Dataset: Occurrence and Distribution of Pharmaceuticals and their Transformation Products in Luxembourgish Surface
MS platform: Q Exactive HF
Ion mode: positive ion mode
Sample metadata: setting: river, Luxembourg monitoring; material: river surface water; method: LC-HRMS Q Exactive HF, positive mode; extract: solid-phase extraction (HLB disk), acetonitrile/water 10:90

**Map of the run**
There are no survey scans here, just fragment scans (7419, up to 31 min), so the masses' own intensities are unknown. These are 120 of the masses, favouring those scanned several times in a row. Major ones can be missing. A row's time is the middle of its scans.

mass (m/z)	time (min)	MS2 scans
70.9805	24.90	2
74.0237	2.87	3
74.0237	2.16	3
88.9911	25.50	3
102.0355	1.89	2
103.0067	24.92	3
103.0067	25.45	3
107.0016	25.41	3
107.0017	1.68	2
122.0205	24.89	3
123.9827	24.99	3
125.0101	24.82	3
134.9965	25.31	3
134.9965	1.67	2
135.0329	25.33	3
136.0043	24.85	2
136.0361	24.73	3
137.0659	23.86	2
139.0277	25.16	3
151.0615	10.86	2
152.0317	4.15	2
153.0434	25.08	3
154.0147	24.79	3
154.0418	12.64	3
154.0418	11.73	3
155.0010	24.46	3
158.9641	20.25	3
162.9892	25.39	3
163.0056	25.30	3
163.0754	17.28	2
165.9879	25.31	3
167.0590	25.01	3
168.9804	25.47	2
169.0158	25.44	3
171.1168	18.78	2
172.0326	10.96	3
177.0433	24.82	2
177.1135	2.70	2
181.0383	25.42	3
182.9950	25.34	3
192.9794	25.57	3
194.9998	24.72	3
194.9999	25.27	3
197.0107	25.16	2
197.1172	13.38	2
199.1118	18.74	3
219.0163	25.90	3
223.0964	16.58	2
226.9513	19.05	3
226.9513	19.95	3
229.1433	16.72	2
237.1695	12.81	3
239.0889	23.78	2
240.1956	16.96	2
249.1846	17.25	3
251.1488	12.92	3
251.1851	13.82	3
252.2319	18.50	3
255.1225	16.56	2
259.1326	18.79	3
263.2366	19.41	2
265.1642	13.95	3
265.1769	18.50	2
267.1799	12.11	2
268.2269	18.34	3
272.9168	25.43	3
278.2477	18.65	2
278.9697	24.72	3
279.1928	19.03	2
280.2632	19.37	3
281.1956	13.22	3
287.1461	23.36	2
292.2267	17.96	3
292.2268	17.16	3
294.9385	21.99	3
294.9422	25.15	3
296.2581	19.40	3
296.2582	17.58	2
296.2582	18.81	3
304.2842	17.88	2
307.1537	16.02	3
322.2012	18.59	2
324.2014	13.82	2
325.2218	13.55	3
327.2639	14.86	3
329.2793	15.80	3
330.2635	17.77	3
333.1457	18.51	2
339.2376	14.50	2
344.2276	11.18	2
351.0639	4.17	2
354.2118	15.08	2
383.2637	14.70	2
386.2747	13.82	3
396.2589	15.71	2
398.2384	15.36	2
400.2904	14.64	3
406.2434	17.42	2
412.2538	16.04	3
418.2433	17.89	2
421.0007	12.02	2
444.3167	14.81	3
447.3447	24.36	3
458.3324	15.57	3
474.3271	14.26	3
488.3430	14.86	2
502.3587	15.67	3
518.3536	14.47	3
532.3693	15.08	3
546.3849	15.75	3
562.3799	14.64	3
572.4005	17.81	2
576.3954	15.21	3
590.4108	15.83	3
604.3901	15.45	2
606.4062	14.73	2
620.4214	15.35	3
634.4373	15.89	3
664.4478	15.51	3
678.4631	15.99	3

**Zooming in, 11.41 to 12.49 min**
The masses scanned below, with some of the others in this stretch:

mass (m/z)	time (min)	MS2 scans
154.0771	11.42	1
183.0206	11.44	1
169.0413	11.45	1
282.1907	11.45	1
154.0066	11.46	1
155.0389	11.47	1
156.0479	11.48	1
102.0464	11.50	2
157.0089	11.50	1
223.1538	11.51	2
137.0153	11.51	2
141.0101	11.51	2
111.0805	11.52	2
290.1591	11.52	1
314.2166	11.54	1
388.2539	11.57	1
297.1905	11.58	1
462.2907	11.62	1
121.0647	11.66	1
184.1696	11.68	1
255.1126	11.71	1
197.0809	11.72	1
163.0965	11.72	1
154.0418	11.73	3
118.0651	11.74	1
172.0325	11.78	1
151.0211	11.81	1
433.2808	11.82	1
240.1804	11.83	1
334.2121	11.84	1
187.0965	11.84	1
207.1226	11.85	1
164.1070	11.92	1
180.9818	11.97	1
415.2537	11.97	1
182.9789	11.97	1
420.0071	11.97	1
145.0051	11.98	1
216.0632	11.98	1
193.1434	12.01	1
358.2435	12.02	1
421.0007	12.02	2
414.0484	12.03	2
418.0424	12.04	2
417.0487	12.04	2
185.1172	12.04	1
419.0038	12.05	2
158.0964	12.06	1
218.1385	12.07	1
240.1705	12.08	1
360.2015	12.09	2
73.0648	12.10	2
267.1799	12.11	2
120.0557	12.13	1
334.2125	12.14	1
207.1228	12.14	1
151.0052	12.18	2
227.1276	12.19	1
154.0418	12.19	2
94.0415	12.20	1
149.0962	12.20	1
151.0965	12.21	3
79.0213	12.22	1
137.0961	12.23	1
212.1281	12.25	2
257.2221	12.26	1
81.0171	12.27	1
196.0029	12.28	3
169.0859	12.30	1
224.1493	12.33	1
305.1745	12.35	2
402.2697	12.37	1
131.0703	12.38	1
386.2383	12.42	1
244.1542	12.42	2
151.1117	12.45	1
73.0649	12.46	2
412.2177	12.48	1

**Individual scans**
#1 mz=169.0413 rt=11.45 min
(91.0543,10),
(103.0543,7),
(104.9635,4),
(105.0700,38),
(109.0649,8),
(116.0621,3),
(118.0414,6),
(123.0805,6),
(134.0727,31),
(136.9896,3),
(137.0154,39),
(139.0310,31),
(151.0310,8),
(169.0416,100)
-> Composition C9H10ClO+; not identified further.
Ranked candidates for C9H11ClO2 [M+H-H2O]+: 1-(4-chlorophenyl)-2-methoxyethanol, COCC(O)c1ccc(Cl)cc1 (0.10) | none of these (0.90)
Peak assignments: 169.0416: C9H10ClO+ precursor | 151.0310: C9H8Cl+ (H2O lost) | 139.0310: C8H8Cl+ (CH2O lost) | 137.0154: C8H6Cl+ (CH4O lost) | 134.0727: C9H10O+• | 109.0649: C7H9O+ (C2HCl lost) | 105.0700: C8H9+ (CHClO lost) | 103.0543: C8H7+ (CH3ClO lost) | 91.0543: C7H7+ (C2H3ClO lost)

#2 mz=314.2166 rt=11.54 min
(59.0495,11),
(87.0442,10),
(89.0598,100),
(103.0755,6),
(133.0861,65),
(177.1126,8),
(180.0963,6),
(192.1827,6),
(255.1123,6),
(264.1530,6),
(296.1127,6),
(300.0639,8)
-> C13H32NO7+; most likely C13H28O7 as [M+NH4]+. No structure assigned. Class: Organooxygen compounds.
Peak assignments: 133.0861: C6H13O3+ | 103.0755: C5H11O2+ | 89.0598: C4H9O2+ | 87.0442: C4H7O2+ | 59.0495: C3H7O+

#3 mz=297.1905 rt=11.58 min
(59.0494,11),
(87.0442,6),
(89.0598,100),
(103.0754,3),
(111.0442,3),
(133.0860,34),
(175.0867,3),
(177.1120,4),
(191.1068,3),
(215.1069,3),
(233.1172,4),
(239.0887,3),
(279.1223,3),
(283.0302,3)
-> Appears at about the same time as scan 2, and together they fit one molecule, C13H28O7, as [M+NH4]+ there and [M+H]+ here. The ion is then C13H29O7+.
Ranked candidates for C13H28O7 [M+H]+: hexaethylene glycol monomethyl ether, COCCOCCOCCOCCOCCOCCO (0.19) | CC(CO)OCCOCCOCCOCCOCCO (in silico) (0.11) | OCCCOCCOCCOCCOCCOCCO (0.10) | CC(O)COCCOCCOCCOCCOCCO (0.09) | none of these (0.51)
Peak assignments: 133.0860: C6H13O3+ | 89.0598: C4H9O2+ | 87.0442: C4H7O2+ | 59.0494: C3H7O+

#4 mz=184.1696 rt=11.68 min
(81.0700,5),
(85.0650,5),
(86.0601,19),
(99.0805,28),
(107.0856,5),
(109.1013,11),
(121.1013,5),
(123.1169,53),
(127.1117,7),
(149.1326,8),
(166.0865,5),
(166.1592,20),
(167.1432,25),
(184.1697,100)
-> Composition C11H22NO+; not identified further.
Peak assignments: 184.1697: C11H22NO+ precursor | 167.1432: C11H19O+ (NH3 lost) | 166.1592: C11H20N+ (H2O lost) | 149.1326: C11H17+ (H2O + NH3 lost) | 127.1117: C8H15O+ (C3H7N lost) | 123.1169: C9H15+ (C2H7NO lost) | 121.1013: C9H13+ | 109.1013: C8H13+ (C3H9NO lost) | 107.0856: C8H11+ | 99.0805: C6H11O+ (C5H11N lost) | 86.0601: C4H8NO+ (C7H14 lost) | 85.0650: C5H9O+ (C6H13N lost) | 81.0700: C6H9+

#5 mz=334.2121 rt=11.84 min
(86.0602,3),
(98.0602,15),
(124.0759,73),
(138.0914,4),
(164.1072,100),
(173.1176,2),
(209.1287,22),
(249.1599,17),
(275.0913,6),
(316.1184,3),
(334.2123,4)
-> C18H28N3O3+; most likely C18H27N3O3 as [M+H]+. No structure assigned.
Ranked candidates for C18H27N3O3 [M+H]+: O=C1CCCN1C=CCC(CCN1CCCC1=O)N1CCCC1=O (in silico) (0.07) | O=C1CCCN1C1CC(N2CCCC2=O)CC(N2CCCC2=O)C1 (in silico) (0.03) | none of these (0.90)
Peak assignments: 334.2123: C18H28N3O3+ precursor | 249.1599: C14H21N2O2+ (C4H7NO lost) | 209.1287: C11H17N2O2+ | 164.1072: C10H14NO+ | 138.0914: C8H12NO+ | 124.0759: C7H10NO+ | 98.0602: C5H8NO+

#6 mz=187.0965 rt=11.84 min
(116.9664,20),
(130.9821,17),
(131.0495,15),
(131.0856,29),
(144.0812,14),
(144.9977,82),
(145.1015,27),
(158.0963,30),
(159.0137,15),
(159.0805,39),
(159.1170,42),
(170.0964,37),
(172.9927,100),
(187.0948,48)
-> Tentative composition C9H15O4+.

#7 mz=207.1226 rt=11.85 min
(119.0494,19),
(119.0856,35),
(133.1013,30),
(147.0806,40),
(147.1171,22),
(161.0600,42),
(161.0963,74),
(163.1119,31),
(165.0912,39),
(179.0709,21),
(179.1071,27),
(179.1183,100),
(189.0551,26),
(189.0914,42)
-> Tentative composition C9H19O5+. Another ion of the same compound would help confirm this.

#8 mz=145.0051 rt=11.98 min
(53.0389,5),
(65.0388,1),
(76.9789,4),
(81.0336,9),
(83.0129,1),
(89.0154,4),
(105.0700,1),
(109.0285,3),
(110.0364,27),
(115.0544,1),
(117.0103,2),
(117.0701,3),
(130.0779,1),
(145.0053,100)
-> Composition C6H6ClO2+; not identified further. Possibly formed in the source.
Peak assignments: 145.0053: C6H6ClO2+ precursor | 117.0103: C5H6ClO+ (CO lost) | 110.0364: C6H6O2+• | 109.0285: C6H5O2+ (HCl lost) | 89.0154: C4H6Cl+ (C2O2 lost) | 81.0336: C5H5O+ (CHClO lost) | 76.9789: C2H2ClO+ (C4H4O lost) | 65.0388: C5H5+ (CHClO2 lost) | 53.0389: C4H5+ (C2HClO2 lost)

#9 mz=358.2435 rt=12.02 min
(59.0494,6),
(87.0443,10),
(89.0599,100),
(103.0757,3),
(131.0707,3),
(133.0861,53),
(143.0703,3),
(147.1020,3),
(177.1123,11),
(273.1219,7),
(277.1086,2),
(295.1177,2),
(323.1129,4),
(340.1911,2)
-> C15H36NO8+; most likely C15H32O8 as [M+NH4]+. No structure assigned.
Peak assignments: 177.1123: C8H17O4+ | 133.0861: C6H13O3+ | 89.0599: C4H9O2+ | 87.0443: C4H7O2+ | 59.0494: C3H7O+

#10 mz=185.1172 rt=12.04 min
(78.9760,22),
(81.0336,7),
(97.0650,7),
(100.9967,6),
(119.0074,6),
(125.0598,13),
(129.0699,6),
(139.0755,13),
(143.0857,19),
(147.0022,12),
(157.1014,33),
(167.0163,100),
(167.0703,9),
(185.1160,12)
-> Precursor loses C2H6O to 139.0755.

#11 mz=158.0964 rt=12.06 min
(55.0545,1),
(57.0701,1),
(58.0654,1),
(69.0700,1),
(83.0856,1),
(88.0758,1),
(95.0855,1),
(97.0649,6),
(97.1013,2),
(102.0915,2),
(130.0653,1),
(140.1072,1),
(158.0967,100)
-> Composition C11H12N+; not identified further. This scan alone may not settle the call.

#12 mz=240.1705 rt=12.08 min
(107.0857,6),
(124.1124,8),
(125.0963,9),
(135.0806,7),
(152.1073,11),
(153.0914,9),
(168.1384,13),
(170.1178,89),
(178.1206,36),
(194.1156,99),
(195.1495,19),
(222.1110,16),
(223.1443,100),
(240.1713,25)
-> Precursor loses NH3 to 223.1443, CH3NO to 195.1495. Low-mass fragments fit 124.1124 C8H14N+, 107.0857 C8H11+.

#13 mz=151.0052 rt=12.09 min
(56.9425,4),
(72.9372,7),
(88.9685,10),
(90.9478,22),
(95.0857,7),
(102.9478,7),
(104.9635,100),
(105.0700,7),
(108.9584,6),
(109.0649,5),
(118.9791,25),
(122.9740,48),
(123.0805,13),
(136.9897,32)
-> Reads as inorganic or metal-containing ion.

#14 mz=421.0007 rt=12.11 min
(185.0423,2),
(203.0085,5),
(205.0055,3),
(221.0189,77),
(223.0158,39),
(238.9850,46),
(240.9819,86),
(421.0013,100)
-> [M+Na]+ of C12H19Cl3O8; a weak lead is Sucralose, OCC1OC(OC2(CCl)OC(CCl)C(O)C2O)C(O)C(O)C1Cl or something close to it. The selected precursor is its M+2 isotope peak.

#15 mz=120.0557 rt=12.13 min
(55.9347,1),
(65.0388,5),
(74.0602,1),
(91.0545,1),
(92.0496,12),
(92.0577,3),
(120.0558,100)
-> Composition C6H6N3+; not identified further.

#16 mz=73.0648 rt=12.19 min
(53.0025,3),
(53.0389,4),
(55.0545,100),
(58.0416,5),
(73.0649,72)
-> C4H9O+; most likely C4H8O as [M+H]+. No structure assigned. Class: Organooxygen compounds.
Ranked candidates for C4H8O [M+H]+: Butanone, CCC(C)=O (0.47) | 2-methylpropanal, CC(C)C=O (0.11) | none of these (0.42)
Peak assignments: 73.0649: C4H9O+ precursor | 55.0545: C4H7+ (H2O lost)

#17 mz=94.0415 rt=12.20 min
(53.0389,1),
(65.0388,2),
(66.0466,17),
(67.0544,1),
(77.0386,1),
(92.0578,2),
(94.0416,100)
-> Precursor loses CO to 66.0466. Low-mass fragments fit 65.0388 C5H5+.

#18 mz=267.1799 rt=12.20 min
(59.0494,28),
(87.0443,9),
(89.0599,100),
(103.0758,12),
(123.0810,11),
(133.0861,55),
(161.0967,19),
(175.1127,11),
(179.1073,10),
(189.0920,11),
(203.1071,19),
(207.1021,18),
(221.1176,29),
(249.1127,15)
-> C12H27O6+; most likely C12H26O6 as [M+H]+. No structure assigned.
Peak assignments: 179.1073: C11H15O2+ | 133.0861: C6H13O3+ | 123.0810: C8H11O+ | 103.0758: C5H11O2+ | 89.0599: C4H9O2+ | 87.0443: C4H7O2+ | 59.0494: C3H7O+

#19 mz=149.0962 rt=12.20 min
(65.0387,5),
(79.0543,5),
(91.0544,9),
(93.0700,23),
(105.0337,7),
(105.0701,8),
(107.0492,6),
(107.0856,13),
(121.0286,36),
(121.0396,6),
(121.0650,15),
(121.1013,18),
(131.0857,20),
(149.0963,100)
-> Composition C10H13O+; not identified further.
Peak assignments: 149.0963: C10H13O+ precursor | 131.0857: C10H11+ (H2O lost) | 121.1013: C9H13+ (CO lost) | 121.0650: C8H9O+ (C2H4 lost) | 107.0856: C8H11+ (C2H2O lost) | 107.0492: C7H7O+ (C3H6 lost) | 105.0701: C8H9+ (C2H4O lost) | 105.0337: C7H5O+ (C3H8 lost) | 93.0700: C7H9+ (C3H4O lost) | 91.0544: C7H7+ (C3H6O lost) | 79.0543: C6H7+ (C4H6O lost) | 65.0387: C5H5+ (C5H8O lost)

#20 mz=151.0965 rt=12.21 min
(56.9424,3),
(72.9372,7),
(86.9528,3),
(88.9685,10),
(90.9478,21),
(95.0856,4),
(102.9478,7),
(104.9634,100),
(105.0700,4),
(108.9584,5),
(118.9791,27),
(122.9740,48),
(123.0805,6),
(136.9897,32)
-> C6H15O4+; most likely C6H14O4 as [M+H]+. No structure assigned. Much of the strong signal is not assigned to this ion.

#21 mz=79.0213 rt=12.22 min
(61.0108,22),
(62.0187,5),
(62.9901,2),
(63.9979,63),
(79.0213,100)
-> C2H6OS, seen as [M+H]+; assigned to Dimethyl sulfoxide, C[S+](C)[O-].
Ranked candidates for C2H6OS [M+H]+: Dimethyl sulfoxide, C[S+](C)[O-] (0.90) | none of these (0.10)
Peak assignments: 79.0213: C2H7OS+ precursor | 61.0108: C2H5S+ (H2O lost)

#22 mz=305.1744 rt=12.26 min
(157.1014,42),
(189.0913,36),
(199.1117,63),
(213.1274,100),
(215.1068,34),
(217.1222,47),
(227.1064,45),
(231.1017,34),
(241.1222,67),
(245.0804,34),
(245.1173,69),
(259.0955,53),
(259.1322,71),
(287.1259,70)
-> Tentative composition C18H25O4+.
Peak assignments: 259.1322: C16H19O3+ (C2H6O lost) | 245.1173: C15H17O3+ (C3H8O lost) | 241.1222: C16H17O2+ | 231.1017: C14H15O3+ (C4H10O lost) | 227.1064: C15H15O2+ | 217.1222: C14H17O2+ (C4H8O2 lost) | 215.1068: C14H15O2+ (C4H10O2 lost) | 213.1274: C15H17O+ (C3H8O3 lost) | 199.1117: C14H15O+ | 189.0913: C12H13O2+ | 157.1014: C12H13+

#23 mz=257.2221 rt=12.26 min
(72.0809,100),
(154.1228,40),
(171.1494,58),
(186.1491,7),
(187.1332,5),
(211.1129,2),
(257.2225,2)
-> Low-mass fragments fit 72.0809 C4H10N+. Ranked ion formulas (unconfirmed): C14H29N2O2+, score 0.49.

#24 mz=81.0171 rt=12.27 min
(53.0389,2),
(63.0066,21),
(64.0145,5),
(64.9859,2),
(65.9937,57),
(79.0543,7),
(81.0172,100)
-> Precursor loses H2O to 63.0066.

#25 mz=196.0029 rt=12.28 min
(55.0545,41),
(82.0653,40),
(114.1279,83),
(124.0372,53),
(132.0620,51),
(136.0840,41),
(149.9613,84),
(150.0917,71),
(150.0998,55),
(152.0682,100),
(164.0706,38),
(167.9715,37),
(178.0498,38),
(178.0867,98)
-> Likely iron adduct ion: FeC4H12O5+. This scan alone may not settle the call.

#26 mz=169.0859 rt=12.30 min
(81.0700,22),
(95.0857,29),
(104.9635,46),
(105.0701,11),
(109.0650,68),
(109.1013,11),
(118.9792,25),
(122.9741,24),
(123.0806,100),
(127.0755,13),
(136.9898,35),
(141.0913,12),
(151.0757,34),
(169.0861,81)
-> C9H13O3+; most likely C9H12O3 as [M+H]+. No structure assigned.
Ranked candidates for C9H12O3 [M+H]+: Epoxyoxophorone, CC1(C)CC(=O)C2OC2(C)C1=O (0.10) | none of these (0.90)
Peak assignments: 169.0861: C9H13O3+ precursor | 151.0757: C9H11O2+ (H2O lost) | 141.0913: C8H13O2+ (CO lost) | 127.0755: C7H11O2+ (C2H2O lost) | 123.0806: C8H11O+ (CH2O2 lost) | 109.0650: C7H9O+ (C2H4O2 lost) | 105.0701: C8H9+ (CH2O2 + H2O lost) | 95.0857: C7H11+ (C2H2O3 lost) | 81.0700: C6H9+ (C3H4O3 lost)

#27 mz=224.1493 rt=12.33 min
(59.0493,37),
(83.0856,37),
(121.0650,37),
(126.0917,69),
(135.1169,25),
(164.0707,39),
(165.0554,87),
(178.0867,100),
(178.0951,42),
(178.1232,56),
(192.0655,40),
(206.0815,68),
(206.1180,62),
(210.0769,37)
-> Tentative composition C9H22NO5+. Another ion of the same compound would help confirm this.

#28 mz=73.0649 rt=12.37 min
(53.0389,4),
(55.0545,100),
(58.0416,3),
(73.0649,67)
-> C4H9O+; most likely C4H8O as [M+H]+. No structure assigned. Class: Organooxygen compounds.
Ranked candidates for C4H8O [M+H]+: Butanone, CCC(C)=O (0.47) | 2-methylpropanal, CC(C)C=O (0.11) | none of these (0.42)
Peak assignments: 73.0649: C4H9O+ precursor | 55.0545: C4H7+ (H2O lost)

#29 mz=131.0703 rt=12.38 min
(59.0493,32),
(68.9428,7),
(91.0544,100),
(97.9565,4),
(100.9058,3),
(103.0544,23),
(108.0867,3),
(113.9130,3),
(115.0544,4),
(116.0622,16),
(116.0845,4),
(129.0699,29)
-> Low-mass fragments fit 59.0493 C3H7O+.

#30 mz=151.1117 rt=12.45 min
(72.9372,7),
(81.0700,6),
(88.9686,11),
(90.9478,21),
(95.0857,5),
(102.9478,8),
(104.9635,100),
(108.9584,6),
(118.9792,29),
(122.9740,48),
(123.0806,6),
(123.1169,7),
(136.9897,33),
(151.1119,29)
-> Tentative composition C10H15O+. Much of the strong signal is not assigned to this ion.

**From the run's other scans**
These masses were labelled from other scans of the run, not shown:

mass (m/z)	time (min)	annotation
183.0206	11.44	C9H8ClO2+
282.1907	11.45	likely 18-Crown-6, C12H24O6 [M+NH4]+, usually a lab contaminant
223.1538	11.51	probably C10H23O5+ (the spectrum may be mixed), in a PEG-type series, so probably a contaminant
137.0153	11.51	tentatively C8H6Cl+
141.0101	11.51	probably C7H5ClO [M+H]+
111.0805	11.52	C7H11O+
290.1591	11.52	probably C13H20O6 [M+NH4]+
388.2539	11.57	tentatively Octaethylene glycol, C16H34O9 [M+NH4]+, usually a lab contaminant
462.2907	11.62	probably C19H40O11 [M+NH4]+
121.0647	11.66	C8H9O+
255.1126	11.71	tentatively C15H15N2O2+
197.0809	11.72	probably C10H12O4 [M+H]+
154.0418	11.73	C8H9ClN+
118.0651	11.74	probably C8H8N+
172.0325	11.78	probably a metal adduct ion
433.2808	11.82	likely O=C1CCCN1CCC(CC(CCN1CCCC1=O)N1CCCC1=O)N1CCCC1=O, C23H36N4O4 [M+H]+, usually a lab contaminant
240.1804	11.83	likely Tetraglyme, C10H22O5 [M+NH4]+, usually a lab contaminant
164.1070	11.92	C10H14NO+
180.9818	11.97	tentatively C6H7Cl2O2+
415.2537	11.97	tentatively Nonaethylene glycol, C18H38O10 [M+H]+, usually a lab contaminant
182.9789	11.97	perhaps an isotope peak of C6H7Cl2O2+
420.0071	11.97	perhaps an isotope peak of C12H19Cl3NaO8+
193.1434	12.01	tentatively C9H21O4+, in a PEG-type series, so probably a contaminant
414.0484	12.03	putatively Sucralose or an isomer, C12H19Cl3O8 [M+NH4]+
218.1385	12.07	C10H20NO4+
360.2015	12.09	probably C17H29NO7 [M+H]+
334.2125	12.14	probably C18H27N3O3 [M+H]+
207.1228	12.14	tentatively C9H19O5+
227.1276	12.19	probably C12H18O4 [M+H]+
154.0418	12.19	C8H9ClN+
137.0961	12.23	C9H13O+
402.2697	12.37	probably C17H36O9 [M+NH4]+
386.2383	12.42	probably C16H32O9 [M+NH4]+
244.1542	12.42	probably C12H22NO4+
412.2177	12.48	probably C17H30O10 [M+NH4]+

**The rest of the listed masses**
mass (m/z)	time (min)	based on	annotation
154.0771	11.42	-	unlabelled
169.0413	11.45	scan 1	C9H10ClO+
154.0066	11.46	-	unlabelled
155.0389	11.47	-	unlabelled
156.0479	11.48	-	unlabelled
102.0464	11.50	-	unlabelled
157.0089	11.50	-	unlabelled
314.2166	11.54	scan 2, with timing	probably [M+NH4]+ of the molecule that gives 297.1905 (C13H28O7)
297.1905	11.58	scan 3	probably C13H28O7 [M+H]+
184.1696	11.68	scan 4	C11H22NO+
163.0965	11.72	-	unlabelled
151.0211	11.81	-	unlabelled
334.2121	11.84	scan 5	probably C18H27N3O3 [M+H]+
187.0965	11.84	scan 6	tentatively C9H15O4+
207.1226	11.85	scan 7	tentatively C9H19O5+
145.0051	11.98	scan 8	C6H6ClO2+
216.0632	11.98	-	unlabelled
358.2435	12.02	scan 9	probably C15H32O8 [M+NH4]+
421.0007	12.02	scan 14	perhaps an isotope peak of C12H19Cl3NaO8+
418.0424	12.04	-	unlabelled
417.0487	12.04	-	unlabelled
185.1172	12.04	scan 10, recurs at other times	unlabelled (perhaps background, or a peak's tail)
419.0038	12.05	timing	probably [M+Na]+ of the molecule that gives 414.0484 (putatively Sucralose or an isomer)
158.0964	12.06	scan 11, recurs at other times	probably C11H12N+ (perhaps background, or a peak's tail)
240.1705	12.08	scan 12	unlabelled
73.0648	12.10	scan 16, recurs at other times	probably C4H8O [M+H]+ (perhaps background, or a peak's tail)
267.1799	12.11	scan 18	probably C12H26O6 [M+H]+, in a PEG-type series, so probably a contaminant
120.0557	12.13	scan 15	probably C6H6N3+
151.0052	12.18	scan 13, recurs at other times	probably an inorganic or metal-containing ion (perhaps background, or a peak's tail)
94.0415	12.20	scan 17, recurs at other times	unlabelled (perhaps background, or a peak's tail)
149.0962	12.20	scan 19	C10H13O+
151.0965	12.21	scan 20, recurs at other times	probably C6H14O4 [M+H]+ (the spectrum may be mixed) (perhaps background, or a peak's tail)
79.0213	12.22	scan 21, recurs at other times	Dimethyl sulfoxide, C2H6OS [M+H]+, usually a lab contaminant (perhaps background, or a peak's tail)
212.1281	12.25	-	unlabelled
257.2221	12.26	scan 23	unlabelled
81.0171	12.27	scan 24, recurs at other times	unlabelled (perhaps background, or a peak's tail)
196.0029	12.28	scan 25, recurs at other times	probably an iron adduct ion (perhaps background, or a peak's tail)
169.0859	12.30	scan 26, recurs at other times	probably C9H12O3 [M+H]+ (perhaps background, or a peak's tail)
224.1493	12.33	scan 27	tentatively C9H22NO5+
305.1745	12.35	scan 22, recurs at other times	tentatively C18H25O4+ (perhaps background, or a peak's tail)
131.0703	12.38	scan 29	unlabelled
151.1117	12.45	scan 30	tentatively C10H15O+ (the spectrum may be mixed)
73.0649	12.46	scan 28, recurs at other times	probably C4H8O [M+H]+ (perhaps background, or a peak's tail)

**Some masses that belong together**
- At 11.58 min, 2 masses probably come from one molecule, C13H28O7: 297.1905 [M+H]+ and 314.2166 [M+NH4]+.
- At 12.03 min, 2 masses probably come from one molecule, putatively Sucralose or an isomer (C12H19Cl3O8): 414.0484 [M+NH4]+ and 419.0038 [M+Na]+.